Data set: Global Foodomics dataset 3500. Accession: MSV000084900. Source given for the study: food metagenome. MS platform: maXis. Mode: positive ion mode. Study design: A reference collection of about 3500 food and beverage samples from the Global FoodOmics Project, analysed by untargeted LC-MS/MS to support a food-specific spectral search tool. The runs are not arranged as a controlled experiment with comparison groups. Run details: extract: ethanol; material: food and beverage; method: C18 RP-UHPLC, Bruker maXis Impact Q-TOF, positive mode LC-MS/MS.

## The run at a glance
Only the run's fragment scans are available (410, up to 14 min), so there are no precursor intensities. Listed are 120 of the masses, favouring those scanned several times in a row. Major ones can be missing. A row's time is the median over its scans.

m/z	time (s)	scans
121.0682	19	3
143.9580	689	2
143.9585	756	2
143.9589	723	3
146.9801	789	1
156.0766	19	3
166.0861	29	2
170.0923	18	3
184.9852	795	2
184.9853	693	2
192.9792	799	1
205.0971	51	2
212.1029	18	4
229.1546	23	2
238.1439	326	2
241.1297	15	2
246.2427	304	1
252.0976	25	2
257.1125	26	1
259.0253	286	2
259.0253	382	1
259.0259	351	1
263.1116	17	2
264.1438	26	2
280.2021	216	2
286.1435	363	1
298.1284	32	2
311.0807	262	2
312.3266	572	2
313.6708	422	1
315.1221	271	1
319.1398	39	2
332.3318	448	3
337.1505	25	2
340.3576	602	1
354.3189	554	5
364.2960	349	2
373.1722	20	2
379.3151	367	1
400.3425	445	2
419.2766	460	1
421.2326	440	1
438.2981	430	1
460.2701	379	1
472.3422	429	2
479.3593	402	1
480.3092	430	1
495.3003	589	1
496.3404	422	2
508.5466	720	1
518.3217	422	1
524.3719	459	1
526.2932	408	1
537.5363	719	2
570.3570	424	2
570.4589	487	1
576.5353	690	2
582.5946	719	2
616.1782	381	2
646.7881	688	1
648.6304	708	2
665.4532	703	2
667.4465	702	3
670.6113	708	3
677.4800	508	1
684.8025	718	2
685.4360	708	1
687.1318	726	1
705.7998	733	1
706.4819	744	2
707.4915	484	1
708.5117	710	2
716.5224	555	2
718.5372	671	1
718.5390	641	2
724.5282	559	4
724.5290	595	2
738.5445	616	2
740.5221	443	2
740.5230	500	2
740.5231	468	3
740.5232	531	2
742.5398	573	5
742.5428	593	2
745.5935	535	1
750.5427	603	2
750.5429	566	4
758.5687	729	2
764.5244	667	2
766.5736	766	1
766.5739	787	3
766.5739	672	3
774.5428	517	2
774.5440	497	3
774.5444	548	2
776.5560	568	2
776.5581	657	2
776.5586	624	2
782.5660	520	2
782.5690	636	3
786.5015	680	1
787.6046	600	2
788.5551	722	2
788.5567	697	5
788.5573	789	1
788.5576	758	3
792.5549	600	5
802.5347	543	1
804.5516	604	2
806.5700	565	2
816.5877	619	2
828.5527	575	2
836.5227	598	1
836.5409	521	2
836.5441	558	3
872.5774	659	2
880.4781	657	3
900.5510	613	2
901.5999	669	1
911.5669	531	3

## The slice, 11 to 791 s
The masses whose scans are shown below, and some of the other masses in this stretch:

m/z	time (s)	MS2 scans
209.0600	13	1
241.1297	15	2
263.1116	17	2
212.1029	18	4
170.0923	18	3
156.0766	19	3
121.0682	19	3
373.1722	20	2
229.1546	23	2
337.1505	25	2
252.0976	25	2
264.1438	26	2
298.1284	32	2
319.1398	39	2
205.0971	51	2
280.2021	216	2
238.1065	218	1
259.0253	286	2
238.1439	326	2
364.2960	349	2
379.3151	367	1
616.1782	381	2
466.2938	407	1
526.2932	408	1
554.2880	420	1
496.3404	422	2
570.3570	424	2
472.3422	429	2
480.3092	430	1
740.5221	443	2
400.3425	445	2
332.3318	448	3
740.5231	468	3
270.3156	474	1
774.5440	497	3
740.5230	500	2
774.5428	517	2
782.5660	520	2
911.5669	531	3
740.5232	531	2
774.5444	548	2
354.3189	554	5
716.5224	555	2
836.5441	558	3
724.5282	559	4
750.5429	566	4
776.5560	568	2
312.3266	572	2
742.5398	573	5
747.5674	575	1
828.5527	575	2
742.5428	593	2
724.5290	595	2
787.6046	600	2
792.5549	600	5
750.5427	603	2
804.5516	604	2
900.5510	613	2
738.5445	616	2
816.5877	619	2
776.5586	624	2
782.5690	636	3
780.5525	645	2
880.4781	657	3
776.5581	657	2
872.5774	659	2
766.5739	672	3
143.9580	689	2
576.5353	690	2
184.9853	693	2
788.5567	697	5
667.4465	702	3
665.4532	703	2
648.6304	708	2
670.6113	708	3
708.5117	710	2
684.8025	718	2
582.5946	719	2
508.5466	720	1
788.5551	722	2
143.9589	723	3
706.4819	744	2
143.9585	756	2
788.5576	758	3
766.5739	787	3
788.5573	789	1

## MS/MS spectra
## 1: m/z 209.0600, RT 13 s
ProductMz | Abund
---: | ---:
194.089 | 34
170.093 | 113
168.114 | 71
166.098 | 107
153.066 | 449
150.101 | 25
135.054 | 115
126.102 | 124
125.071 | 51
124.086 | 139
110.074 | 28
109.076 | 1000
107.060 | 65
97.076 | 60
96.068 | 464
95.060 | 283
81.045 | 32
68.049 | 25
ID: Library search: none. No formula scored well. Fragments with one fitting formula: 97.076 C5H9N2+, 95.060 C5H7N2+.

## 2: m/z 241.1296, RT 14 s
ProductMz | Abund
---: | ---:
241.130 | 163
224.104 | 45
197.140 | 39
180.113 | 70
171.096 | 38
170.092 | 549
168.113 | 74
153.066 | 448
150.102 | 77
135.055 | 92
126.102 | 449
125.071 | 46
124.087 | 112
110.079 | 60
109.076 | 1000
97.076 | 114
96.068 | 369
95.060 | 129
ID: [M+H]+, C10H16N4O3, Cn1cncc1CC(N=C(O)CCN)C(=O)O, Anserine [level 2]. Belongs to Organic acids and derivatives / Peptidomimetics.
Peak formulas, by exact mass:
  95.060 C5H7N2+ (piece *Cc1cncn1C)
  97.076 C5H9N2+ (piece *Cc1cncn1C)
  109.076 C6H9N2+
  124.087 C6H10N3+
  125.071 C6H9N2O+
  126.102 C6H12N3+
  135.055 C7H7N2O+
  150.102 C8H12N3+ (C2H5NO3 lost)
  153.066 C7H9N2O2+ (piece *C(Cc1cncn1C)C(=O)O)
  168.113 C8H14N3O+ (C2H3NO2 lost)
  170.092 C7H12N3O2+ (C3H5NO lost)
  180.113 C9H14N3O+ (CH3NO2 lost)
  197.140 C9H17N4O+ (CO2 lost)
  224.104 C10H14N3O3+ (NH3 lost)
  241.130 precursor

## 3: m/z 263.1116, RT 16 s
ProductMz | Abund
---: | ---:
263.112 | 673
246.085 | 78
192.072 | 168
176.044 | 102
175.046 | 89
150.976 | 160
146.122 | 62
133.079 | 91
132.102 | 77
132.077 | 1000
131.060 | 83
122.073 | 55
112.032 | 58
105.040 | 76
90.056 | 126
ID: Elutes with scan 2, and together they fit one molecule, C10H16N4O3, as [M+H]+ there and [M+Na]+ here. Without that clue: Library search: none. Tentative formulas, best first: C10H16N4NaO3+, score 0.24. Fragments with one fitting formula: 131.060 C8H7N2+, 90.056 C3H8NO2+.

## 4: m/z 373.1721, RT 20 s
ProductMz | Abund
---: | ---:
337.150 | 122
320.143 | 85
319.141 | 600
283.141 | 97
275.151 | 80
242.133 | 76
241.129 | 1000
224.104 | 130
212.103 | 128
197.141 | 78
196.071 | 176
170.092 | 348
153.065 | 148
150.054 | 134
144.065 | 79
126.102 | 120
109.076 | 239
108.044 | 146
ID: C15H25N4O7+; most likely C15H24N4O7 as [M+H]+. No structure assigned. Estimated probability 0.93.
Possible structures for C15H24N4O7 [M+H]+ (probability):
  Cn1cncc1CC(NC(=O)CCNC1OC(CO)C(O)C1O)C(=O)O (in silico): 0.11
  Cn1cncc1CC(NC(=O)CCNC1OCC(O)C(O)C1O)C(=O)O (in silico): 0.05
  something else: 0.84
Peak formulas, by exact mass:
  108.044 C6H6NO+
  109.076 C6H9N2+
  126.102 C6H12N3+
  144.065 C6H10NO3+
  150.054 C8H8NO2+
  153.065 C7H9N2O2+
  170.092 C7H12N3O2+
  196.071 C8H10N3O3+
  212.103 C9H14N3O3+
  241.129 C10H17N4O3+
  275.151 C14H19N4O2+
  283.141 C12H19N4O4+ (C3H6O3 lost)
  319.141 C15H19N4O4+ (3 H2O lost)
  337.150 C15H21N4O5+ (2 H2O lost)

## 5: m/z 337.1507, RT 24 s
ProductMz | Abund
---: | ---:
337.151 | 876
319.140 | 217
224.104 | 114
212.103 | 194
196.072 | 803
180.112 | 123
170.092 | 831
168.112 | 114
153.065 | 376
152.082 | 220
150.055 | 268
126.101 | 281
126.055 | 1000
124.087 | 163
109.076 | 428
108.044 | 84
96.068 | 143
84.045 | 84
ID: Comes out with scan 4, and together they fit one molecule, C15H24N4O7, as [M+H]+ there and [M+H-2H2O]+ here. That would make the ion C15H21N4O5+.
Peak formulas, by exact mass:
  84.045 C4H6NO+
  108.044 C6H6NO+
  109.076 C6H9N2+
  124.087 C6H10N3+
  126.055 C6H8NO2+
  126.101 C6H12N3+
  150.055 C8H8NO2+
  152.082 C7H10N3O+
  153.065 C7H9N2O2+
  168.112 C8H14N3O+
  170.092 C7H12N3O2+
  180.112 C9H14N3O+
  196.072 C8H10N3O3+
  212.103 C9H14N3O3+
  224.104 C10H14N3O3+
  319.140 C15H19N4O4+ (H2O lost)
  337.151 precursor

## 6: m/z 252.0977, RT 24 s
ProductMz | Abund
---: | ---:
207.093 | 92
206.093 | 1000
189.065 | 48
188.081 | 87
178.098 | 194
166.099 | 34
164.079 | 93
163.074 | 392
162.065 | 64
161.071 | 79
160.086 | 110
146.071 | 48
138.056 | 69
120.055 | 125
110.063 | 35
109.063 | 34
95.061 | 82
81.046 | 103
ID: C11H14N3O4+; most likely C11H13N3O4 as [M+H]+. No structure assigned. Estimated probability 0.80.
Peak formulas, by exact mass:
  120.055 C6H6N3+
  146.071 C8H8N3+
  160.086 C9H10N3+ (C2H4O4 lost)
  161.071 C9H9N2O+ (C2H5NO3 lost)
  178.098 C9H12N3O+ (C2H2O3 lost)
  188.081 C10H10N3O+ (CH2O2 + H2O lost)
  189.065 C10H9N2O2+ (CH5NO2 lost)
  206.093 C10H12N3O2+ (CH2O2 lost)

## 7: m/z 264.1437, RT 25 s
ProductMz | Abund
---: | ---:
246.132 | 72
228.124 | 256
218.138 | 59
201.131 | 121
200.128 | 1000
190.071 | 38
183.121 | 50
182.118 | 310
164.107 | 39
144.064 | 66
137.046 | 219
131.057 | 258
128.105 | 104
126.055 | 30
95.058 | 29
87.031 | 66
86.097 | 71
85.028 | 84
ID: C11H22NO6+; most likely C11H21NO6 as [M+H]+. No structure assigned. Estimated probability 0.98. Likely class: Carboxylic acids and derivatives.
Possible structures for C11H21NO6 [M+H]+ (probability):
  CC(C)CC(NCC(=O)C(O)C(O)CO)C(=O)O: 0.19
  CC(C)CC(NCC1(O)OCC(O)C1O)C(=O)O (in silico): 0.16
  something else: 0.65
Peak formulas, by exact mass:
  85.028 C4H5O2+
  86.097 C5H12N+
  144.064 C6H10NO3+
  182.118 C10H16NO2+
  200.128 C10H18NO3+ (CH2O2 + H2O lost)
  218.138 C10H20NO4+ (CH2O2 lost)
  228.124 C11H18NO4+ (2 H2O lost)
  246.132 C11H20NO5+ (H2O lost)

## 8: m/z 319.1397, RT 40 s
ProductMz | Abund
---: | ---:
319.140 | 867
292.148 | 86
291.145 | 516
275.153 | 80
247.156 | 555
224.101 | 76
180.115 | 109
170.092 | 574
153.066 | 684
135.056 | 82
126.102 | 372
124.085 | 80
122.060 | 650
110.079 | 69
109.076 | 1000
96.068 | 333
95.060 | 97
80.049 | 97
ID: C15H19N4O4+; most likely C15H18N4O4 as [M+H]+. No structure assigned. Estimated probability 0.92. Likely class: Carboxylic acids and derivatives.
Possible structures for C15H18N4O4 [M+H]+ (probability):
  Cn1cncc1CC(NC(=O)CCn1cccc1C=O)C(=O)O (in silico): 0.23
  something else: 0.77
Peak formulas, by exact mass:
  80.049 C5H6N+
  95.060 C5H7N2+
  109.076 C6H9N2+
  122.060 C7H8NO+
  126.102 C6H12N3+
  135.056 C7H7N2O+
  153.066 C7H9N2O2+
  170.092 C7H12N3O2+
  180.115 C11H16O2+•
  224.101 C10H14N3O3+ (C5H5NO lost)
  247.156 C13H19N4O+ (C2O3 lost)
  291.145 C14H19N4O3+ (CO lost)
  319.140 precursor

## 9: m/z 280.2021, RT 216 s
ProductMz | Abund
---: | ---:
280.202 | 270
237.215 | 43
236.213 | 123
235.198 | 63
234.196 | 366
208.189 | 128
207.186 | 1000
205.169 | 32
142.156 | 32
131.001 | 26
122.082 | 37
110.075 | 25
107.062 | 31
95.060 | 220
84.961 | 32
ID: C15H26N3O2+; most likely C15H25N3O2 as [M+H]+. No structure assigned. Estimated probability 0.92.
Possible structures for C15H25N3O2 [M+H]+ (probability):
  CCCCCCCCC1NC(C(=O)O)Cc2[nH]cnc21 (in silico): 0.18
  CCCCCCCC1NC(C(=O)O)Cc2c1ncn2C (in silico): 0.04
  something else: 0.78
Peak formulas, by exact mass:
  95.060 C5H7N2+
  207.186 C13H23N2+ (C2H3NO2 lost)
  234.196 C14H24N3+ (CH2O2 lost)
  236.213 C14H26N3+ (CO2 lost)
  280.202 precursor

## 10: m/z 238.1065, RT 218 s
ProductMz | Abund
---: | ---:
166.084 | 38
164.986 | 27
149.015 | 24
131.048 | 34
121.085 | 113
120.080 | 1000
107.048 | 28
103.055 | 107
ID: C12H15NO4, seen as [M+H]+; assigned to N-lactoyl-phenylalanine, CC(O)C(=O)NC(Cc1ccccc1)C(=O)O. Estimated probability 0.92. Likely class: Carboxylic acids and derivatives.
Possible structures for C12H15NO4 [M+H]+ (probability):
  N-lactoyl-phenylalanine, CC(O)C(=O)NC(Cc1ccccc1)C(=O)O: 0.92
  something else: 0.08
Peak formulas, by exact mass:
  103.055 C8H7+
  120.080 C8H10N+ phenylalanine immonium

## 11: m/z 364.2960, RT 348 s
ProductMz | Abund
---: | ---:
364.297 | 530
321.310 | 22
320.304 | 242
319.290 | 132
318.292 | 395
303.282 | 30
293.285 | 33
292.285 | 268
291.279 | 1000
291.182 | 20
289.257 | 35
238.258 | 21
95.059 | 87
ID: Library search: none. No formula scored well. Precursor loses CO2 to 320.304. Fragments with one fitting formula: 95.059 C5H7N2+.

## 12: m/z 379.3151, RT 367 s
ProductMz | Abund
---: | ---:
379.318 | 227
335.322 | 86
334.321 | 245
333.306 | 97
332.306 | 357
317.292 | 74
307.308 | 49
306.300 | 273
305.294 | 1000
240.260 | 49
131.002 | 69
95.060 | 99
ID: C22H40N3O2+; most likely C22H39N3O2 as [M+H]+. No structure assigned. Estimated probability 0.86. Likely class: Carboxylic acids and derivatives. The selected precursor is its M+1 isotope peak.

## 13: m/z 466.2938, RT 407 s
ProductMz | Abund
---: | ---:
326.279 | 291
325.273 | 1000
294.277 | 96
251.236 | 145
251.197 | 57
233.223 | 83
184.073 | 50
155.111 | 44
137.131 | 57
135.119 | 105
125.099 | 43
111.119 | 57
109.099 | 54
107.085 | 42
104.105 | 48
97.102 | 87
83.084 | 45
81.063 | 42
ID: Fragments are those of a lysophosphatidylethanolamine. Mass fits LPE 17:1, C22H44NO7P, as [M+H]+.
Peak formulas, by exact mass:
  83.084 C6H11+
  97.102 C7H13+
  107.085 C8H11+
  137.131 C10H17+
  251.236 C17H31O+
  294.277 C19H36NO+
  325.273 C20H37O3+

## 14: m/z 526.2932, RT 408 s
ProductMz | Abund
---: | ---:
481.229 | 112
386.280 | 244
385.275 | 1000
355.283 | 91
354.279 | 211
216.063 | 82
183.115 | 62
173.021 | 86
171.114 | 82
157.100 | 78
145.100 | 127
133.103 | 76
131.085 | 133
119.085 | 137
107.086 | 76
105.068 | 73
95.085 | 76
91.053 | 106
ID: Composition C27H45NO7P+; not identified further. Estimated probability 1.00. Likely class: Glycerophospholipids.
Peak formulas, by exact mass:
  91.053 C7H7+
  95.085 C7H11+
  107.086 C8H11+
  119.085 C9H11+
  131.085 C10H11+
  145.100 C11H13+
  157.100 C12H13+
  173.021 C3H10O6P+
  183.115 C14H15+
  216.063 C5H15NO6P+
  354.279 C24H36NO+
  385.275 C25H37O3+

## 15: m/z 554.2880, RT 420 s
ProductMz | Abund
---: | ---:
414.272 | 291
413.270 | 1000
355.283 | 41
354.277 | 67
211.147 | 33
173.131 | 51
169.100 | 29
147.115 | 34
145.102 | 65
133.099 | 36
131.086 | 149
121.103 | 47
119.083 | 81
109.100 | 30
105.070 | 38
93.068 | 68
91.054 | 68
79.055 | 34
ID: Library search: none. No formula scored well. Precursor loses C2H8NO4P to 413.270. Fragments with one fitting formula: 131.086 C10H11+, 91.054 C7H7+.

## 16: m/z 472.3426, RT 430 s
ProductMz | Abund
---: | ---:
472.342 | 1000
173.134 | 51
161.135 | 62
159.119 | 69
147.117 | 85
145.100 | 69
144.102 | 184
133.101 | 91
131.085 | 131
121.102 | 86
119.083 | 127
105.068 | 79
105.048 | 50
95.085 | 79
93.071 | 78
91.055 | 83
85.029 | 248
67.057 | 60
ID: Composition C29H46NO4+; not identified further. Estimated probability 1.00.
Peak formulas, by exact mass:
  85.029 C4H5O2+
  91.055 C7H7+
  93.071 C7H9+
  95.085 C7H11+
  131.085 C10H11+
  133.101 C10H13+
  144.102 C7H14NO2+
  147.117 C11H15+
  472.342 precursor

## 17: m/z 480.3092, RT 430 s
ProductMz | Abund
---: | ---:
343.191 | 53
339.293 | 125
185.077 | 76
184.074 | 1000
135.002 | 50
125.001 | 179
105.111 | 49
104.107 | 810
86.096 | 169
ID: Composition C23H47NO7P+; not identified further. Estimated probability 1.00. Likely class: Glycerophospholipids.
Peak formulas, by exact mass:
  86.096 C5H12N+
  104.107 C5H14NO+

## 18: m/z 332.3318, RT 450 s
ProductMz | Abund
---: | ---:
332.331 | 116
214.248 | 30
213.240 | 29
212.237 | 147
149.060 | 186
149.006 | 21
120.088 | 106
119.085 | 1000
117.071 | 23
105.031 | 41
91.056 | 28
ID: [M]+ of C23H42N; probably dodecyl-[(4-ethylphenyl)methyl]-dimethylazanium, CCCCCCCCCCCC[N+](C)(C)Cc1ccc(CC)cc1 or a near isomer. Estimated probability 0.75.
Peak formulas, by exact mass:
  119.085 C9H11+
  212.237 C14H30N+
  332.331 precursor

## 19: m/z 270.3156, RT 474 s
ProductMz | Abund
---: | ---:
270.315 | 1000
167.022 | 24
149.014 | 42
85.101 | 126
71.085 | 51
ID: Composition C18H40N+; not identified further. Estimated probability 1.00. Likely class: Organonitrogen compounds.
Peak formulas, by exact mass:
  71.085 C5H11+
  85.101 C6H13+
  270.315 precursor

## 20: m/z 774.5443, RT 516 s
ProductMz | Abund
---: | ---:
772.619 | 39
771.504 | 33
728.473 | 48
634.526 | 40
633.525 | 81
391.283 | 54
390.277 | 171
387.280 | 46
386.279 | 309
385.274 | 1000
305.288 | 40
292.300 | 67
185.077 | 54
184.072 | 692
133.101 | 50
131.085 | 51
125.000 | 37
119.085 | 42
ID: Composition C45H77NO7P+; not identified further. Estimated probability 1.00.
Peak formulas, by exact mass:
  119.085 C9H11+
  131.085 C10H11+
  133.101 C10H13+
  292.300 C20H38N+
  385.274 C25H37O3+
  633.525 C43H69O3+

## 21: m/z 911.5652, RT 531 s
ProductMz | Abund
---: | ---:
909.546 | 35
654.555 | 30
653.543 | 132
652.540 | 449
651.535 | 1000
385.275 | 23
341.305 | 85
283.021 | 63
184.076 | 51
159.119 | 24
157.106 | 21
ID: Ion formula probably C49H84O13P+. Estimated probability 0.57.
Peak formulas, by exact mass:
  283.021 C8H12O9P+
  341.305 C21H41O3+

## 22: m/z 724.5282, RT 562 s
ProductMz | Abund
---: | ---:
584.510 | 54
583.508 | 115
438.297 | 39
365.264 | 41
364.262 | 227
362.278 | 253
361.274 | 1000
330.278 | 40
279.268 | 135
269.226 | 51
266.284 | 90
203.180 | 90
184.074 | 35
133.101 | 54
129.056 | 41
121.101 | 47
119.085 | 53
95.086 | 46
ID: Tentatively the lipid PE O-36:5 (C41H74NO7P, [M+H]+). Estimated probability 0.55.
Peak formulas, by exact mass:
  95.086 C7H11+
  119.085 C9H11+
  121.101 C9H13+
  133.101 C10H13+
  203.180 C15H23+
  266.284 C18H36N+
  269.226 C20H29+
  279.268 C19H35O+
  361.274 C23H37O3+
  583.508 C39H67O3+

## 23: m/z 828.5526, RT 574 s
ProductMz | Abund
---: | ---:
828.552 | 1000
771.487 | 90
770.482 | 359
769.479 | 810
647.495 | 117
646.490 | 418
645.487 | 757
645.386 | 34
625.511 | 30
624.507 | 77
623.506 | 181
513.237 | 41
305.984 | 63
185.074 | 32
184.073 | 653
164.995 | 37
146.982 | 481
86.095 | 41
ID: Tentatively the lipid PC 38:6 (C46H80NO8P, [M+Na]+). Estimated probability 0.66.
Peak formulas, by exact mass:
  146.982 C2H5NaO4P+
  513.237 C27H39NaO6P+
  645.386 C35H59NaO7P+
  769.479 C43H71NaO8P+ (C3H9N lost)
  828.552 precursor

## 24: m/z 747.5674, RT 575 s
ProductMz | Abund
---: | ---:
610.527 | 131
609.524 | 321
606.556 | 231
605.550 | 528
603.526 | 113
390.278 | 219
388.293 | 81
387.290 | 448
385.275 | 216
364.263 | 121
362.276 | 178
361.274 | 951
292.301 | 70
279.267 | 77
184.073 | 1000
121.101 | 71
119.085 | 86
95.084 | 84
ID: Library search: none. No formula scored well. Fragments with one fitting formula: 121.101 C9H13+, 119.085 C9H11+.

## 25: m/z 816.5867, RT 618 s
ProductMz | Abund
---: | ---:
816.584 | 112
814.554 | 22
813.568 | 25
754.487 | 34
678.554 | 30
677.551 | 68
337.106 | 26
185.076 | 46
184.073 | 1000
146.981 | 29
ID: Ion formula probably C46H84NNaO7P+. Estimated probability 0.57. Likely class: Glycerophospholipids.
Peak formulas, by exact mass:
  677.551 C45H73O4+
  816.584 precursor

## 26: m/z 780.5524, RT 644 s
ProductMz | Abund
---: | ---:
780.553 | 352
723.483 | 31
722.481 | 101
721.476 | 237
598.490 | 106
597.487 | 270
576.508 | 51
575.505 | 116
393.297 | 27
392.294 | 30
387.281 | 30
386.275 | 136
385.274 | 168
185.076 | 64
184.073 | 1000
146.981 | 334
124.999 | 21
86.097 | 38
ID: Ion formula probably C42H80NNaO8P+. Estimated probability 0.62. Likely class: Glycerophospholipids.
Peak formulas, by exact mass:
  146.981 C2H5NaO4P+
  385.274 C25H37O3+
  721.476 C39H71NaO8P+ (C3H9N lost)

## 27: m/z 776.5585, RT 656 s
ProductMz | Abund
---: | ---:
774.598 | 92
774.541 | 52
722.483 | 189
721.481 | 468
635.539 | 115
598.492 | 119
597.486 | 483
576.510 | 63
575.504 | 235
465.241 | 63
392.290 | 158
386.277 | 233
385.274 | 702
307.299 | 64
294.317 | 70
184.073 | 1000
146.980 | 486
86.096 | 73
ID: Ion formula probably C45H79NO7P+. Estimated probability 0.53.
Peak formulas, by exact mass:
  86.096 C5H12N+
  294.317 C20H40N+
  307.299 C21H39O+
  385.274 C25H37O3+
  392.290 C20H43NO4P+
  465.241 C25H38O6P+
  575.504 C37H67O4+
  598.492 C35H69NO4P+
  635.539 C43H71O3+

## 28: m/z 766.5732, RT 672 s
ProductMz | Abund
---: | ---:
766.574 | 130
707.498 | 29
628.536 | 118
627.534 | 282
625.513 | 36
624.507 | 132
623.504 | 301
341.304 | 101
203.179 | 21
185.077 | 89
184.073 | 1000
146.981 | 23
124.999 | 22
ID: Ion formula probably C44H81NO7P+. Estimated probability 0.89. Likely class: Glycerophospholipids.
Peak formulas, by exact mass:
  341.304 C21H41O3+
  627.534 C41H71O4+
  766.574 precursor

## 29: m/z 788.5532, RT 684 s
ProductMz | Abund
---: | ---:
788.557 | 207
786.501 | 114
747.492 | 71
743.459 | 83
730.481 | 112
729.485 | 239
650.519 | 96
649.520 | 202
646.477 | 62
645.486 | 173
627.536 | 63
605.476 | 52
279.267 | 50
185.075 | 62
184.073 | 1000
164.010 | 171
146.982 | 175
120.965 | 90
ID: Ion formula probably C44H80NNaO7P+. Estimated probability 0.58. Likely class: Glycerophospholipids.
Peak formulas, by exact mass:
  146.982 C2H5NaO4P+
  627.536 C41H71O4+
  649.520 C43H69O4+
  729.485 C41H71NaO7P+ (C3H9N lost)
  730.481 C40H70NNaO7P+ (C4H10 lost)
  788.557 precursor

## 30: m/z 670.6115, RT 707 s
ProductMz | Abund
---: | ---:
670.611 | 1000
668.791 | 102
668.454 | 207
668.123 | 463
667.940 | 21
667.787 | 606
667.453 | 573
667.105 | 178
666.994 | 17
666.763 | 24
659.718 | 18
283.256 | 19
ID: Composition C42H81NNaO3+; not identified further. Another ion of the same compound would help confirm this. Much of the strong signal is not assigned to this ion.

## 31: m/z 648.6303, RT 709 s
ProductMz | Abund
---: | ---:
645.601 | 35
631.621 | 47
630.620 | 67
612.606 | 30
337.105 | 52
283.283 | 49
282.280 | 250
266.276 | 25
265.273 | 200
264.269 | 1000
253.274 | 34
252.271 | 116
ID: Cer 18:1;O2/24:1, C42H81NO3, [M+H]+; ceramide by its class-specific fragments.
Peak formulas, by exact mass:
  264.269 C18H34N+
  282.280 C18H36NO+
  630.620 C42H80NO2+ (H2O lost)

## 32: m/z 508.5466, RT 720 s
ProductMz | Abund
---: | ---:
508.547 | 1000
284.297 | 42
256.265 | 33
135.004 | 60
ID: Composition C34H70NO+; not identified further. A better scan would help confirm this.

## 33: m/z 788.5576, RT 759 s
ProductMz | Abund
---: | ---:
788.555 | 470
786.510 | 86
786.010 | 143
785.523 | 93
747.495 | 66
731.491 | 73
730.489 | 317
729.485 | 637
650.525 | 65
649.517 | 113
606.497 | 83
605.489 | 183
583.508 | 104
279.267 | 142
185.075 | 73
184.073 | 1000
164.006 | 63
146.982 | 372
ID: Ion formula probably C44H80NNaO7P+. Estimated probability 0.58. Likely class: Glycerophospholipids.
Peak formulas, by exact mass:
  146.982 C2H5NaO4P+
  279.267 C19H35O+
  729.485 C41H71NaO7P+ (C3H9N lost)
  788.555 precursor

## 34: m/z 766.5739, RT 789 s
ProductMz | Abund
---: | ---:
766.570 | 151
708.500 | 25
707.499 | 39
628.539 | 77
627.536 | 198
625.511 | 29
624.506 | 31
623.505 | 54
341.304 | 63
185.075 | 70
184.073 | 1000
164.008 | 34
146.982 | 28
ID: Ion formula probably C44H81NO7P+. Estimated probability 0.87. Likely class: Glycerophospholipids.
Peak formulas, by exact mass:
  341.304 C21H41O3+
  623.505 C41H67O4+
  627.536 C41H71O4+
  766.570 precursor

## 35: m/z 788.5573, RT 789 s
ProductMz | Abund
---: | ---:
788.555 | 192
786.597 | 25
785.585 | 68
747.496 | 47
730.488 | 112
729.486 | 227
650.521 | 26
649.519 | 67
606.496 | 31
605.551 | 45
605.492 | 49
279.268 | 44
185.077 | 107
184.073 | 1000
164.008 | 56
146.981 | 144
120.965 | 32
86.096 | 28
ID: Ion formula probably C44H80NNaO7P+. Estimated probability 0.58. Likely class: Glycerophospholipids.
Peak formulas, by exact mass:
  146.981 C2H5NaO4P+
  164.008 C2H8NNaO4P+
  279.268 C19H35O+
  729.486 C41H71NaO7P+ (C3H9N lost)
  788.555 precursor

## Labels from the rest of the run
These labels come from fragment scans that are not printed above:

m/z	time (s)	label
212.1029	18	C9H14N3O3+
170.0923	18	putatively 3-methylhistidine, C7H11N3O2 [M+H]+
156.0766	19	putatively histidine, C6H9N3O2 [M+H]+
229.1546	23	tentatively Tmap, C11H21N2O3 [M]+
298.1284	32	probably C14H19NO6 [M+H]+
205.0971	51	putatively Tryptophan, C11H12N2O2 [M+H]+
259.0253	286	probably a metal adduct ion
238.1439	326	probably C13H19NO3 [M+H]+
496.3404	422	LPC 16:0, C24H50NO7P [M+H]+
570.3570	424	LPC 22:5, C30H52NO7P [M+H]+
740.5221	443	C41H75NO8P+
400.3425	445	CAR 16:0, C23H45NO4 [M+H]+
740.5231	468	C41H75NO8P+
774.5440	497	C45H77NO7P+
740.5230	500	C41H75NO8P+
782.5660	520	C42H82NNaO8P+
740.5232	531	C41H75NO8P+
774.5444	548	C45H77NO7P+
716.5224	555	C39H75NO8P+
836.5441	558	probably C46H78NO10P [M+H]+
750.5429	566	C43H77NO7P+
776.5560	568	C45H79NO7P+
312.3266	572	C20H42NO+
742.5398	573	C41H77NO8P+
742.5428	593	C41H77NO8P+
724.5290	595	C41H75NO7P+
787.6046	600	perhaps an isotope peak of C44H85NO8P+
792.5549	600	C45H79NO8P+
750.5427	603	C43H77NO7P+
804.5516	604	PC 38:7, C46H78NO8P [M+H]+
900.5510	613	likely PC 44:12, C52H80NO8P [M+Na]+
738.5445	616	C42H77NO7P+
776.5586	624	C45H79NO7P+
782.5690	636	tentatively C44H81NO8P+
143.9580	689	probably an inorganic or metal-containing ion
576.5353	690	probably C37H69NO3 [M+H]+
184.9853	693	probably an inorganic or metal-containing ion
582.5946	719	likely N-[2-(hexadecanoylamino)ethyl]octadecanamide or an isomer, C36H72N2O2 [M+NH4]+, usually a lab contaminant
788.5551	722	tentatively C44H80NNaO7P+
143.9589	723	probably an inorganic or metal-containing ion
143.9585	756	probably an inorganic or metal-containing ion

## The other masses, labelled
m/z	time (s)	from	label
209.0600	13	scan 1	unknown
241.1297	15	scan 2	putatively Anserine, C10H16N4O3 [M+H]+
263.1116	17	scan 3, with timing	probably [M+Na]+ of the molecule that gives 241.1297 (putatively Anserine)
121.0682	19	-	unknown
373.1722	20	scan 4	probably C15H24N4O7 [M+H]+
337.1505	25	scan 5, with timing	probably [M+H-2H2O]+ of the molecule that gives 373.1722 (C15H24N4O7)
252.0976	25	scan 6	probably C11H13N3O4 [M+H]+
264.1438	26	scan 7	probably C11H21NO6 [M+H]+
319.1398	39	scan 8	probably C15H18N4O4 [M+H]+
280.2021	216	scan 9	probably C15H25N3O2 [M+H]+
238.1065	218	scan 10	N-lactoyl-phenylalanine, C12H15NO4 [M+H]+
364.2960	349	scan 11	unknown
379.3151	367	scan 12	perhaps an isotope peak of C22H40N3O2+
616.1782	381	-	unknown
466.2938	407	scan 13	LPE 17:1, C22H44NO7P [M+H]+
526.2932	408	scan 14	C27H45NO7P+
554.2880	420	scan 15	unknown
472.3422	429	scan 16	C29H46NO4+
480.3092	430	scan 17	C23H47NO7P+
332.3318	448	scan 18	likely dodecyl-[(4-ethylphenyl)methyl]-dimethylazanium or an isomer, C23H42N [M]+, usually a lab contaminant
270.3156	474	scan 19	C18H40N+
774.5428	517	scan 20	C45H77NO7P+
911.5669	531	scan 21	tentatively C49H84O13P+
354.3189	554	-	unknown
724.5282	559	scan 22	tentatively PE O-36:5, C41H74NO7P [M+H]+
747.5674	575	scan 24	unknown
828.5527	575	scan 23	tentatively PC 38:6, C46H80NO8P [M+Na]+
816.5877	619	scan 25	tentatively C46H84NNaO7P+
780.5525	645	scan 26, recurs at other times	tentatively C42H80NNaO8P+ (perhaps background, or a peak's tail)
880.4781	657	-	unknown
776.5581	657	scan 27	tentatively C45H79NO7P+
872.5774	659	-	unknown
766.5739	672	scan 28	tentatively C44H81NO7P+
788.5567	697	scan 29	tentatively C44H80NNaO7P+
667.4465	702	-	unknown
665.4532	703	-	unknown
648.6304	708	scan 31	Cer 18:1;O2/24:1, C42H81NO3 [M+H]+
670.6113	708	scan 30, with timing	probably [M+Na]+ of the molecule that gives 648.6304 (Cer 18:1;O2/24:1)
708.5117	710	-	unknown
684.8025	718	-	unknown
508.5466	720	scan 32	probably C34H70NO+
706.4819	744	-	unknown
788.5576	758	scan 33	tentatively C44H80NNaO7P+
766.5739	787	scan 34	tentatively C44H81NO7P+
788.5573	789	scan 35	tentatively C44H80NNaO7P+

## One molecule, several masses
- At 15 s, 2 masses probably come from one molecule, putatively Anserine (C10H16N4O3): 241.1297 [M+H]+ and 263.1116 [M+Na]+.
- At 20 s, 2 masses probably come from one molecule, C15H24N4O7: 373.1722 [M+H]+ and 337.1505 [M+H-2H2O]+.
- At 708 s, 2 masses probably come from one molecule, Cer 18:1;O2/24:1 (C42H81NO3): 648.6304 [M+H]+ and 670.6113 [M+Na]+.